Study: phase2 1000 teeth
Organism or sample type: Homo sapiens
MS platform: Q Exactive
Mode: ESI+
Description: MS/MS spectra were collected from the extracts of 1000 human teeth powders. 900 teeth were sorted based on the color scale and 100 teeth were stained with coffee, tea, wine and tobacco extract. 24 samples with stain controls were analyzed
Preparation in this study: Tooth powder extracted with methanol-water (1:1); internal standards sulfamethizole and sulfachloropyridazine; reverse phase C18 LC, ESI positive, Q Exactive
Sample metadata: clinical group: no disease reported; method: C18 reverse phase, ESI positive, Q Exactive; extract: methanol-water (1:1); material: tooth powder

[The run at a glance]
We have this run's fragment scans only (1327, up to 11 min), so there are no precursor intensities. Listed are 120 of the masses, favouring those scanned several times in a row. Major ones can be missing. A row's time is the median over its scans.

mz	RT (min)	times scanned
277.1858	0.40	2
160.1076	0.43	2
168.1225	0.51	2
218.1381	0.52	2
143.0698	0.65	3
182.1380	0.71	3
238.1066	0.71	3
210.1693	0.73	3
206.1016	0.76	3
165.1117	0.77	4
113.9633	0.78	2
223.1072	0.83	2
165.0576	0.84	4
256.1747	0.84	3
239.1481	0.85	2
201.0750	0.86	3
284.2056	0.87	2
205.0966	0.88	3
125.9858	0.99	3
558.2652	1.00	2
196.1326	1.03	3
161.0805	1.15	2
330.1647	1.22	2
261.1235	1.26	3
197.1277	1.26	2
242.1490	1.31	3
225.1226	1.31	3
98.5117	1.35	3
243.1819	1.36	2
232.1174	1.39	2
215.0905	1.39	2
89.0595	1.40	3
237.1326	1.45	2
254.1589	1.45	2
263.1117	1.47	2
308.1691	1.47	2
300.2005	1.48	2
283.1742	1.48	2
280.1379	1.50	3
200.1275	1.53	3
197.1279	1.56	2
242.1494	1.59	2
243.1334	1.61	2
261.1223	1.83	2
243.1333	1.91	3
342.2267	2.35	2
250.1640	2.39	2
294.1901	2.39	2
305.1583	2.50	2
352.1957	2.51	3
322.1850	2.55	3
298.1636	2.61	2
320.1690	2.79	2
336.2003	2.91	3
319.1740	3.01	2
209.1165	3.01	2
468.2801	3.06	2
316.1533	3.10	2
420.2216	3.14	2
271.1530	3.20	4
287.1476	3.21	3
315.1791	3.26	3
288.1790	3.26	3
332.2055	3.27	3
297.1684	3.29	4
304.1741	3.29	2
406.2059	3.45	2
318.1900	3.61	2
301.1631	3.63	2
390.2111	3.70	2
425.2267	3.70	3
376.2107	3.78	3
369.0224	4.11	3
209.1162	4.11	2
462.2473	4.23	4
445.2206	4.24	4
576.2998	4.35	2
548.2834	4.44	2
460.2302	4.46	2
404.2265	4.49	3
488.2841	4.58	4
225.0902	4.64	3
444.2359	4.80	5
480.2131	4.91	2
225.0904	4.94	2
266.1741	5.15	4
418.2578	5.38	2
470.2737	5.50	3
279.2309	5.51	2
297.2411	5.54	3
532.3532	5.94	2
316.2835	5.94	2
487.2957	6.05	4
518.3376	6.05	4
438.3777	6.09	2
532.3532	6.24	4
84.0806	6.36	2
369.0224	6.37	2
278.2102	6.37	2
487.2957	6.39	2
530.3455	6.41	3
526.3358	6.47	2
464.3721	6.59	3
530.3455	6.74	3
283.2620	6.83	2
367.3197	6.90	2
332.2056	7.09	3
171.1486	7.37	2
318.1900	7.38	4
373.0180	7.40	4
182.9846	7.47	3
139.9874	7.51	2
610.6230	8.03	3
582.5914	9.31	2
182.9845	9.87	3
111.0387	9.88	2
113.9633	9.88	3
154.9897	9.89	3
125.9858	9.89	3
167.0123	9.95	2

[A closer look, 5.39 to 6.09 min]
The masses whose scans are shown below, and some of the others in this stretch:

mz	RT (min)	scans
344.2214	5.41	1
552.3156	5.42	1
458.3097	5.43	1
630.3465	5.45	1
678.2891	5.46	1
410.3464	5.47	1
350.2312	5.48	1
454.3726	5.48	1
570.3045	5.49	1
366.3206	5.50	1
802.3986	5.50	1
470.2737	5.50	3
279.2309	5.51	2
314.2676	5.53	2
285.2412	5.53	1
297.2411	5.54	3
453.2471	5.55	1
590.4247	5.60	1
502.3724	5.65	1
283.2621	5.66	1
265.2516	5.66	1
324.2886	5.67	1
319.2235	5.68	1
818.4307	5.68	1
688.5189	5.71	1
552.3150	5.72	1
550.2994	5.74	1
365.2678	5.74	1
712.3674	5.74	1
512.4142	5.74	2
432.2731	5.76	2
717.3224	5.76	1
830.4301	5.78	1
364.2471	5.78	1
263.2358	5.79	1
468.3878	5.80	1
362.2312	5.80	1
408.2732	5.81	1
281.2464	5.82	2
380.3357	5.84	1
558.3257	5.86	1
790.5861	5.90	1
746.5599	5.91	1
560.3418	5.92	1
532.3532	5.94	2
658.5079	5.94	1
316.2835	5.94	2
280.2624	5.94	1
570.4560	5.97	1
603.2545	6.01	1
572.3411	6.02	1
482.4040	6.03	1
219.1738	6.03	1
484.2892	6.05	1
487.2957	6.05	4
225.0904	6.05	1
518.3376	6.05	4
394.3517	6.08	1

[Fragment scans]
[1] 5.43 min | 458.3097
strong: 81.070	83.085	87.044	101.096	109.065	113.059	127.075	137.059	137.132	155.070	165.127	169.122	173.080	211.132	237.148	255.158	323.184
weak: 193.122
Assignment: Likely formula C24H40O7 ([M+NH4]+, ion C24H44NO7+).
Peak formulas, by exact mass:
- 255.158 C14H23O4+
- 237.148 C14H21O3+
- 211.132 C12H19O3+
- 193.122 C12H17O2+
- 173.080 C8H13O4+
- 169.122 C10H17O2+
- 165.127 C11H17O+
- 155.070 C8H11O3+
- 137.132 C10H17+
- 137.059 C8H9O2+
- 127.075 C7H11O2+
- 113.059 C6H9O2+
- 109.065 C7H9O+
- 101.096 C6H13O+
- 87.044 C4H7O2+
- 83.085 C6H11+
- 81.070 C6H9+

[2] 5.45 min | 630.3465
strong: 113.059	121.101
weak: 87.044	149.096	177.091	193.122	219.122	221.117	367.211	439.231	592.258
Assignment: Candidate ion formulas, none certain: C31H52NO12+ 0.72. Top candidate: [M+NH4]+ of C31H48O12. If C31H52NO12+: peaks explained: 367.211 C20H31O6+, 219.122 C10H19O5+, 193.122 C12H17O2+, 121.101 C9H13+, 113.059 C6H9O2+.

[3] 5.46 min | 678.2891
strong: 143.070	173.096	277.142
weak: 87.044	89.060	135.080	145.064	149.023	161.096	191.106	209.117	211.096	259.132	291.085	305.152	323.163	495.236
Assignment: Low-mass fragments fit 143.070 C7H11O3+, 135.080 C9H11O+. Candidate ion formulas, none certain: C37H44NO11+ 0.48.

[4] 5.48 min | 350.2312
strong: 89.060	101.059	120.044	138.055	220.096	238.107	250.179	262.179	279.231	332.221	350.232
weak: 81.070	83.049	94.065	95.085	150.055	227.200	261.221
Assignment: Composition C20H32NO4+; not identified further. Likely class: Benzene and substituted derivatives.
Peak formulas, by exact mass:
- 350.232 precursor
- 332.221 C20H30NO3+ (loss of H2O)
- 279.231 C18H31O2+ (loss of C2HNO2)
- 262.179 C16H24NO2+ (loss of C4H8O2)
- 261.221 C18H29O+ (loss of C2H3NO3)
- 250.179 C15H24NO2+ (loss of C5H8O2)
- 238.107 C12H16NO4+ (loss of C8H16)
- 227.200 C14H27O2+ (loss of C6H5NO2)
- 220.096 C12H14NO3+ (loss of C8H18O)
- 150.055 C8H8NO2+
- 138.055 C7H8NO2+
- 120.044 C7H6NO+
- 101.059 C5H9O2+
- 95.085 C7H11+
- 94.065 C6H8N+
- 83.049 C5H7O+
- 81.070 C6H9+

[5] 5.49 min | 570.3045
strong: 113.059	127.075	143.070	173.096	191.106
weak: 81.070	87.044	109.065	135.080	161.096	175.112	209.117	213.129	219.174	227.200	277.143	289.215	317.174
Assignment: Likely formula C32H40O8 ([M+NH4]+, ion C32H44NO8+). Likely class: Benzene and substituted derivatives.
Peak formulas, by exact mass:
- 317.174 C19H25O4+
- 277.143 C16H21O4+
- 227.200 C14H27O2+
- 209.117 C12H17O3+
- 191.106 C12H15O2+
- 173.096 C12H13O+
- 161.096 C11H13O+
- 143.070 C7H11O3+
- 135.080 C9H11O+
- 127.075 C7H11O2+
- 113.059 C6H9O2+
- 109.065 C7H9O+
- 87.044 C4H7O2+
- 81.070 C6H9+

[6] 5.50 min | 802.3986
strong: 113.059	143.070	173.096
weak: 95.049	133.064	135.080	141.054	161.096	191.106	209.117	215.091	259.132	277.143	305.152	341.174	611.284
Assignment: Low-mass fragments fit 143.070 C7H11O3+, 135.080 C9H11O+, 113.059 C6H9O2+.

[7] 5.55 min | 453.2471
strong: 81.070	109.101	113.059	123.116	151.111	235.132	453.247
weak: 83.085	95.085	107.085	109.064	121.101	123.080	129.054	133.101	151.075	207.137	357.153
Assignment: Composition C24H37O8+; not identified further.
Peak formulas, by exact mass:
- 453.247 precursor
- 235.132 C14H19O3+
- 207.137 C13H19O2+
- 151.111 C10H15O+
- 151.075 C9H11O2+
- 133.101 C10H13+
- 129.054 C6H9O3+
- 123.116 C9H15+
- 113.059 C6H9O2+
- 109.101 C8H13+
- 109.064 C7H9O+
- 107.085 C8H11+
- 83.085 C6H11+
- 81.070 C6H9+

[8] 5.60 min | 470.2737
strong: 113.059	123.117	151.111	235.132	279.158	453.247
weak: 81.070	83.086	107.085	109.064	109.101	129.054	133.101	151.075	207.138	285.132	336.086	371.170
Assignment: Likely formula C24H36O8 ([M+NH4]+, ion C24H40NO8+).
Peak formulas, by exact mass:
- 453.247 C24H37O8+ (loss of NH3)
- 279.158 C16H23O4+ (loss of C8H17NO4)
- 235.132 C14H19O3+
- 207.138 C13H19O2+
- 151.111 C10H15O+
- 123.117 C9H15+
- 113.059 C6H9O2+
- 109.101 C8H13+
- 81.070 C6H9+

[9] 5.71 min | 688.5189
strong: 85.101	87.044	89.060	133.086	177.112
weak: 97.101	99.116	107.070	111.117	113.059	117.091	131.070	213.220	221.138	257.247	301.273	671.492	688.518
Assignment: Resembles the [M+NH4]+ spectrum of Polidocanol (CCCCCCCCCCCCOCCOCCOCCOCCOCCOCCOCCOCCOCCO, m/z 600.4681); the precursor differs by +C4H8O2. 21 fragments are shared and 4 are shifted. Formula C34H70O12, [M+NH4]+. Treat the relationship as a lead only.
Peak formulas, by exact mass:
- 688.518 precursor
- 671.492 C34H71O12+ (loss of NH3)
- 301.273 C18H37O3+
- 257.247 C16H33O2+
- 221.138 C10H21O5+
- 213.220 C14H29O+
- 177.112 C8H17O4+
- 133.086 C6H13O3+
- 131.070 C6H11O3+
- 117.091 C6H13O2+
- 111.117 C8H15+
- 107.070 C4H11O3+
- 99.116 C7H15+
- 97.101 C7H13+
- 89.060 C4H9O2+
- 87.044 C4H7O2+
- 85.101 C6H13+

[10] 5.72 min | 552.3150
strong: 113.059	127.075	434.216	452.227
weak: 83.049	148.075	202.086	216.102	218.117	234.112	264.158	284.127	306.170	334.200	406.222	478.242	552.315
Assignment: Composition C29H46NO9+; not identified further.
Peak formulas, by exact mass:
- 552.315 precursor
- 452.227 C23H34NO8+ (loss of C6H12O)
- 434.216 C23H32NO7+ (loss of C6H14O2)
- 334.200 C19H28NO4+
- 216.102 C13H14NO2+
- 127.075 C7H11O2+
- 113.059 C6H9O2+

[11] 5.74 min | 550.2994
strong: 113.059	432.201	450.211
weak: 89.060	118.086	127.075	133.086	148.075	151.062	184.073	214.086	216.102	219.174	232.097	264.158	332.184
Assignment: Candidate ion formulas, none certain: C29H44NO9+ 0.87. If C29H44NO9+: assigned ions: 450.211 C23H32NO8+, 432.201 C23H30NO7+, 127.075 C7H11O2+, 113.059 C6H9O2+, 89.060 C4H9O2+.

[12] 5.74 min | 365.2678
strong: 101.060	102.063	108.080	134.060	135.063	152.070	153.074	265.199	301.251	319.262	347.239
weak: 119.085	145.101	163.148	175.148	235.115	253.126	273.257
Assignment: Composition C22H37O4+; not identified further. This scan alone may not settle the call. Much of the strong signal is not assigned to this ion.

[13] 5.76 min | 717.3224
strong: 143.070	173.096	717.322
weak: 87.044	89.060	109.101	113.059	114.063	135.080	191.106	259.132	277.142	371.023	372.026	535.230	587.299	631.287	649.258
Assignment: Low-mass fragments fit 143.070 C7H11O3+, 113.059 C6H9O2+, 87.044 C4H7O2+. Candidate ion formulas, none certain: C39H50NaO11+ 0.14.

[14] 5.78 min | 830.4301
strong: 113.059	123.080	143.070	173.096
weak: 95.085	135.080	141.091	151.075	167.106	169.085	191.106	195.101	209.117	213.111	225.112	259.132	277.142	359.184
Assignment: Low-mass fragments fit 143.070 C7H11O3+, 123.080 C8H11O+, 113.059 C6H9O2+, 95.085 C7H11+.

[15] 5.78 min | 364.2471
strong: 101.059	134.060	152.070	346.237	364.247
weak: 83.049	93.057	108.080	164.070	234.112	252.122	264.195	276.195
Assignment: Likely formula C21H33NO4 ([M+H]+, ion C21H34NO4+). Likely class: Benzene and substituted derivatives.
Peak formulas, by exact mass:
- 364.247 precursor
- 346.237 C21H32NO3+ (loss of H2O)
- 264.195 C16H26NO2+ (loss of C5H8O2)
- 252.122 C13H18NO4+ (loss of C8H16)
- 234.112 C13H16NO3+ (loss of C8H18O)
- 152.070 C8H10NO2+
- 134.060 C8H8NO+
- 108.080 C7H10N+
- 101.059 C5H9O2+

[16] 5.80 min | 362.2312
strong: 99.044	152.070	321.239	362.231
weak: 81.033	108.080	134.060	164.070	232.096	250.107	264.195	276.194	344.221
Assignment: Likely formula C21H31NO4 ([M+H]+, ion C21H32NO4+). Much of the strong signal is not assigned to this ion.

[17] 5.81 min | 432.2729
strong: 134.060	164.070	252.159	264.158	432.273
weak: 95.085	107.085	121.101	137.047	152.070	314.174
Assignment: Composition C25H38NO5+; not identified further.
Peak formulas, by exact mass:
- 432.273 precursor
- 314.174 C19H24NO3+ (loss of C6H14O2)
- 264.158 C15H22NO3+ (loss of C10H16O2)
- 252.159 C14H22NO3+ (loss of C11H16O2)
- 164.070 C9H10NO2+
- 134.060 C8H8NO+
- 121.101 C9H13+

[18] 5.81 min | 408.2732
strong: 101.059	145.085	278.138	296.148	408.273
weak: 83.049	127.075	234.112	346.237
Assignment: Composition C23H38NO5+; not identified further.
Peak formulas, by exact mass:
- 408.273 precursor
- 296.148 C15H22NO5+ (loss of C8H16)
- 278.138 C15H20NO4+ (loss of C8H18O)
- 145.085 C7H13O3+
- 101.059 C5H9O2+

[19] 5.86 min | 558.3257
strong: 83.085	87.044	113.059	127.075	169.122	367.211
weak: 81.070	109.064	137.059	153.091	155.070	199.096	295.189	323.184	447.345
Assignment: Ion formula probably C28H48NO10+.
Peak formulas, by exact mass:
- 367.211 C20H31O6+ (loss of C8H17NO4)
- 323.184 C18H27O5+
- 169.122 C10H17O2+
- 155.070 C8H11O3+
- 127.075 C7H11O2+
- 113.059 C6H9O2+
- 109.064 C7H9O+
- 87.044 C4H7O2+
- 83.085 C6H11+

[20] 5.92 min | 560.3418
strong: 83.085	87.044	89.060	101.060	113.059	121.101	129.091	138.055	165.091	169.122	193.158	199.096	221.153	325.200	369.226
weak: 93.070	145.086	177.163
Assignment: Ion formula probably C28H50NO10+.
Peak formulas, by exact mass:
- 369.226 C20H33O6+ (loss of C8H17NO4)
- 325.200 C18H29O5+
- 221.153 C14H21O2+
- 199.096 C10H15O4+
- 193.158 C13H21O+
- 177.163 C13H21+
- 169.122 C10H17O2+
- 165.091 C10H13O2+
- 145.086 C7H13O3+
- 138.055 C7H8NO2+
- 129.091 C7H13O2+
- 121.101 C9H13+
- 113.059 C6H9O2+
- 101.060 C5H9O2+
- 93.070 C7H9+
- 89.060 C4H9O2+
- 87.044 C4H7O2+
- 83.085 C6H11+

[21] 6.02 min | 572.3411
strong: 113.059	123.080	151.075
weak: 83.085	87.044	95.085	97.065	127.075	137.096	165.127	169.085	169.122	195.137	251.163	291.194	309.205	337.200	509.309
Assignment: Likely formula C29H46O10 ([M+NH4]+, ion C29H50NO10+). Likely class: Carboxylic acids and derivatives.
Peak formulas, by exact mass:
- 337.200 C19H29O5+
- 195.137 C12H19O2+
- 169.085 C9H13O3+
- 151.075 C9H11O2+
- 123.080 C8H11O+
- 113.059 C6H9O2+
- 97.065 C6H9O+
- 95.085 C7H11+
- 83.085 C6H11+

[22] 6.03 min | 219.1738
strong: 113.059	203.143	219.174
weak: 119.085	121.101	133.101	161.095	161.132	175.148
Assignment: Composition C15H23O+; not identified further.
Peak formulas, by exact mass:
- 219.174 precursor
- 203.143 C14H19O+ (loss of CH4)
- 161.132 C12H17+ (loss of C3H6O)
- 133.101 C10H13+ (loss of C5H10O)
- 121.101 C9H13+ (loss of C6H10O)
- 119.085 C9H11+ (loss of C6H12O)

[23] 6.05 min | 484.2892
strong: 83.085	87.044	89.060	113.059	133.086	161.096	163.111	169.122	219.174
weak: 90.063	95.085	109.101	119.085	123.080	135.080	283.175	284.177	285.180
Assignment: Ion formula probably C25H42NO8+. This scan alone may not settle the call.
Peak formulas, by exact mass:
- 283.175 C12H27O7+
- 219.174 C15H23O+
- 169.122 C10H17O2+
- 163.111 C11H15O+
- 161.096 C11H13O+
- 135.080 C9H11O+
- 133.086 C6H13O3+
- 123.080 C8H11O+
- 119.085 C9H11+
- 113.059 C6H9O2+
- 109.101 C8H13+
- 95.085 C7H11+
- 89.060 C4H9O2+
- 87.044 C4H7O2+
- 83.085 C6H11+

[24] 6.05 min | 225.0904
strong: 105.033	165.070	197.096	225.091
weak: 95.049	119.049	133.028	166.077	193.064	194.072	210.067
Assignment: [M+H-H2O]+ of C15H14O3; best candidate, uncertain: methyl 2-hydroxy-2,2-diphenylacetate, COC(=O)C(O)(c1ccccc1)c1ccccc1.
Chance of each structure for C15H14O3 [M+H-H2O]+:
- methyl 2-hydroxy-2,2-diphenylacetate, COC(=O)C(O)(c1ccccc1)c1ccccc1 0.69
- other 0.31
Peak formulas, by exact mass:
- 225.091 precursor
- 197.096 C14H13O+ (loss of CO)
- 165.070 C13H9+ (loss of C2H4O2)
- 105.033 C7H5O+ (loss of C8H8O)

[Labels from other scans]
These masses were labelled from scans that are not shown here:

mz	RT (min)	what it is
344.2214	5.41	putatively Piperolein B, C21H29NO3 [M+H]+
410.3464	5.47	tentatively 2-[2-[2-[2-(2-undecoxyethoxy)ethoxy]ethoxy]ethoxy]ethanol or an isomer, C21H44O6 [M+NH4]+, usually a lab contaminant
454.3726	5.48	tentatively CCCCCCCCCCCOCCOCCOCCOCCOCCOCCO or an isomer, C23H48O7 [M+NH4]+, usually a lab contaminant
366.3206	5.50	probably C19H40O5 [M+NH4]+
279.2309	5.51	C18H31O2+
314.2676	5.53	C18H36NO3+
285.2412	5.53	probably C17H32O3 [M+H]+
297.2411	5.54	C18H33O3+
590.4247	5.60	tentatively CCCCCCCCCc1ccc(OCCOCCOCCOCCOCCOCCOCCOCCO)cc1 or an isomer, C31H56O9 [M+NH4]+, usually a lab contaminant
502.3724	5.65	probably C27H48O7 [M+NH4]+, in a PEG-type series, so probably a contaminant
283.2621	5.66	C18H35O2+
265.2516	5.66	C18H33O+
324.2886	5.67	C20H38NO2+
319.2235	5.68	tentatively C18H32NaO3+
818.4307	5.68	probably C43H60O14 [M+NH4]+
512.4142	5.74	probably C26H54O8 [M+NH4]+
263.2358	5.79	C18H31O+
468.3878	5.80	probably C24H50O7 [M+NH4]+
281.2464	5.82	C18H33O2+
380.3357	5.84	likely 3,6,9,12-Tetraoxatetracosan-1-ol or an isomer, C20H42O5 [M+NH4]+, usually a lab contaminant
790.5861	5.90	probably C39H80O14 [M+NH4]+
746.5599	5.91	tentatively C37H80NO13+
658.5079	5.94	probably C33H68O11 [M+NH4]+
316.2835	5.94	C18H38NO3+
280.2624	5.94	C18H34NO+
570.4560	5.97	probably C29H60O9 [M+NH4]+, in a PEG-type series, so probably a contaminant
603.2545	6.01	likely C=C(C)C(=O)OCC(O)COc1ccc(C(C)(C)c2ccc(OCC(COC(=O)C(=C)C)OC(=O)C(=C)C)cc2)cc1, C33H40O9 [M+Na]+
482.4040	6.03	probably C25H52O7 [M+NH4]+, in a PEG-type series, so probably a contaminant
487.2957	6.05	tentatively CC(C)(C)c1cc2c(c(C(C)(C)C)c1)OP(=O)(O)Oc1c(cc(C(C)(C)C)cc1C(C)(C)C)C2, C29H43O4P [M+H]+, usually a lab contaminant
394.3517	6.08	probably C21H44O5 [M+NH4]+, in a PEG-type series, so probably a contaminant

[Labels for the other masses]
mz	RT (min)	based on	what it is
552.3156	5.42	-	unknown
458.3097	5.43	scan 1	probably C24H40O7 [M+NH4]+
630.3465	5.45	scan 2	unknown
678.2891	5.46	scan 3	unknown
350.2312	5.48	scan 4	C20H32NO4+
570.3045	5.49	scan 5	probably C32H40O8 [M+NH4]+
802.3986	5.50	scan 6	unknown
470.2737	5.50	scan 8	probably C24H36O8 [M+NH4]+
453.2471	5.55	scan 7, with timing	probably [M+H]+ of the molecule that gives 470.2737 (C24H36O8)
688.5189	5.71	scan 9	probably C34H70O12 [M+NH4]+
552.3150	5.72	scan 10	C29H46NO9+
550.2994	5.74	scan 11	unknown
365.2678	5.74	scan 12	probably C22H37O4+ (the spectrum may be mixed)
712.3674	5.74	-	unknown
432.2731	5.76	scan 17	C25H38NO5+
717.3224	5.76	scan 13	unknown
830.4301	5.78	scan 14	unknown
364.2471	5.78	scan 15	probably C21H33NO4 [M+H]+
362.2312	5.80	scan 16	probably C21H31NO4 [M+H]+ (the spectrum may be mixed)
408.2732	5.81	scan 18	C23H38NO5+
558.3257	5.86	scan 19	tentatively C28H48NO10+
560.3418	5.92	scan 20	tentatively C28H50NO10+
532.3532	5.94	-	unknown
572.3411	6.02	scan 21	probably C29H46O10 [M+NH4]+
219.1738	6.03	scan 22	C15H23O+
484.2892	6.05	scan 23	tentatively C25H42NO8+
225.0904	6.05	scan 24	tentatively methyl 2-hydroxy-2,2-diphenylacetate, C15H14O3 [M+H-H2O]+
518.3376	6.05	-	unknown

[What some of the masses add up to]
- At 5.50 min, 2 masses probably come from one molecule, C24H36O8: 470.2737 [M+NH4]+ and 453.2471 [M+H]+.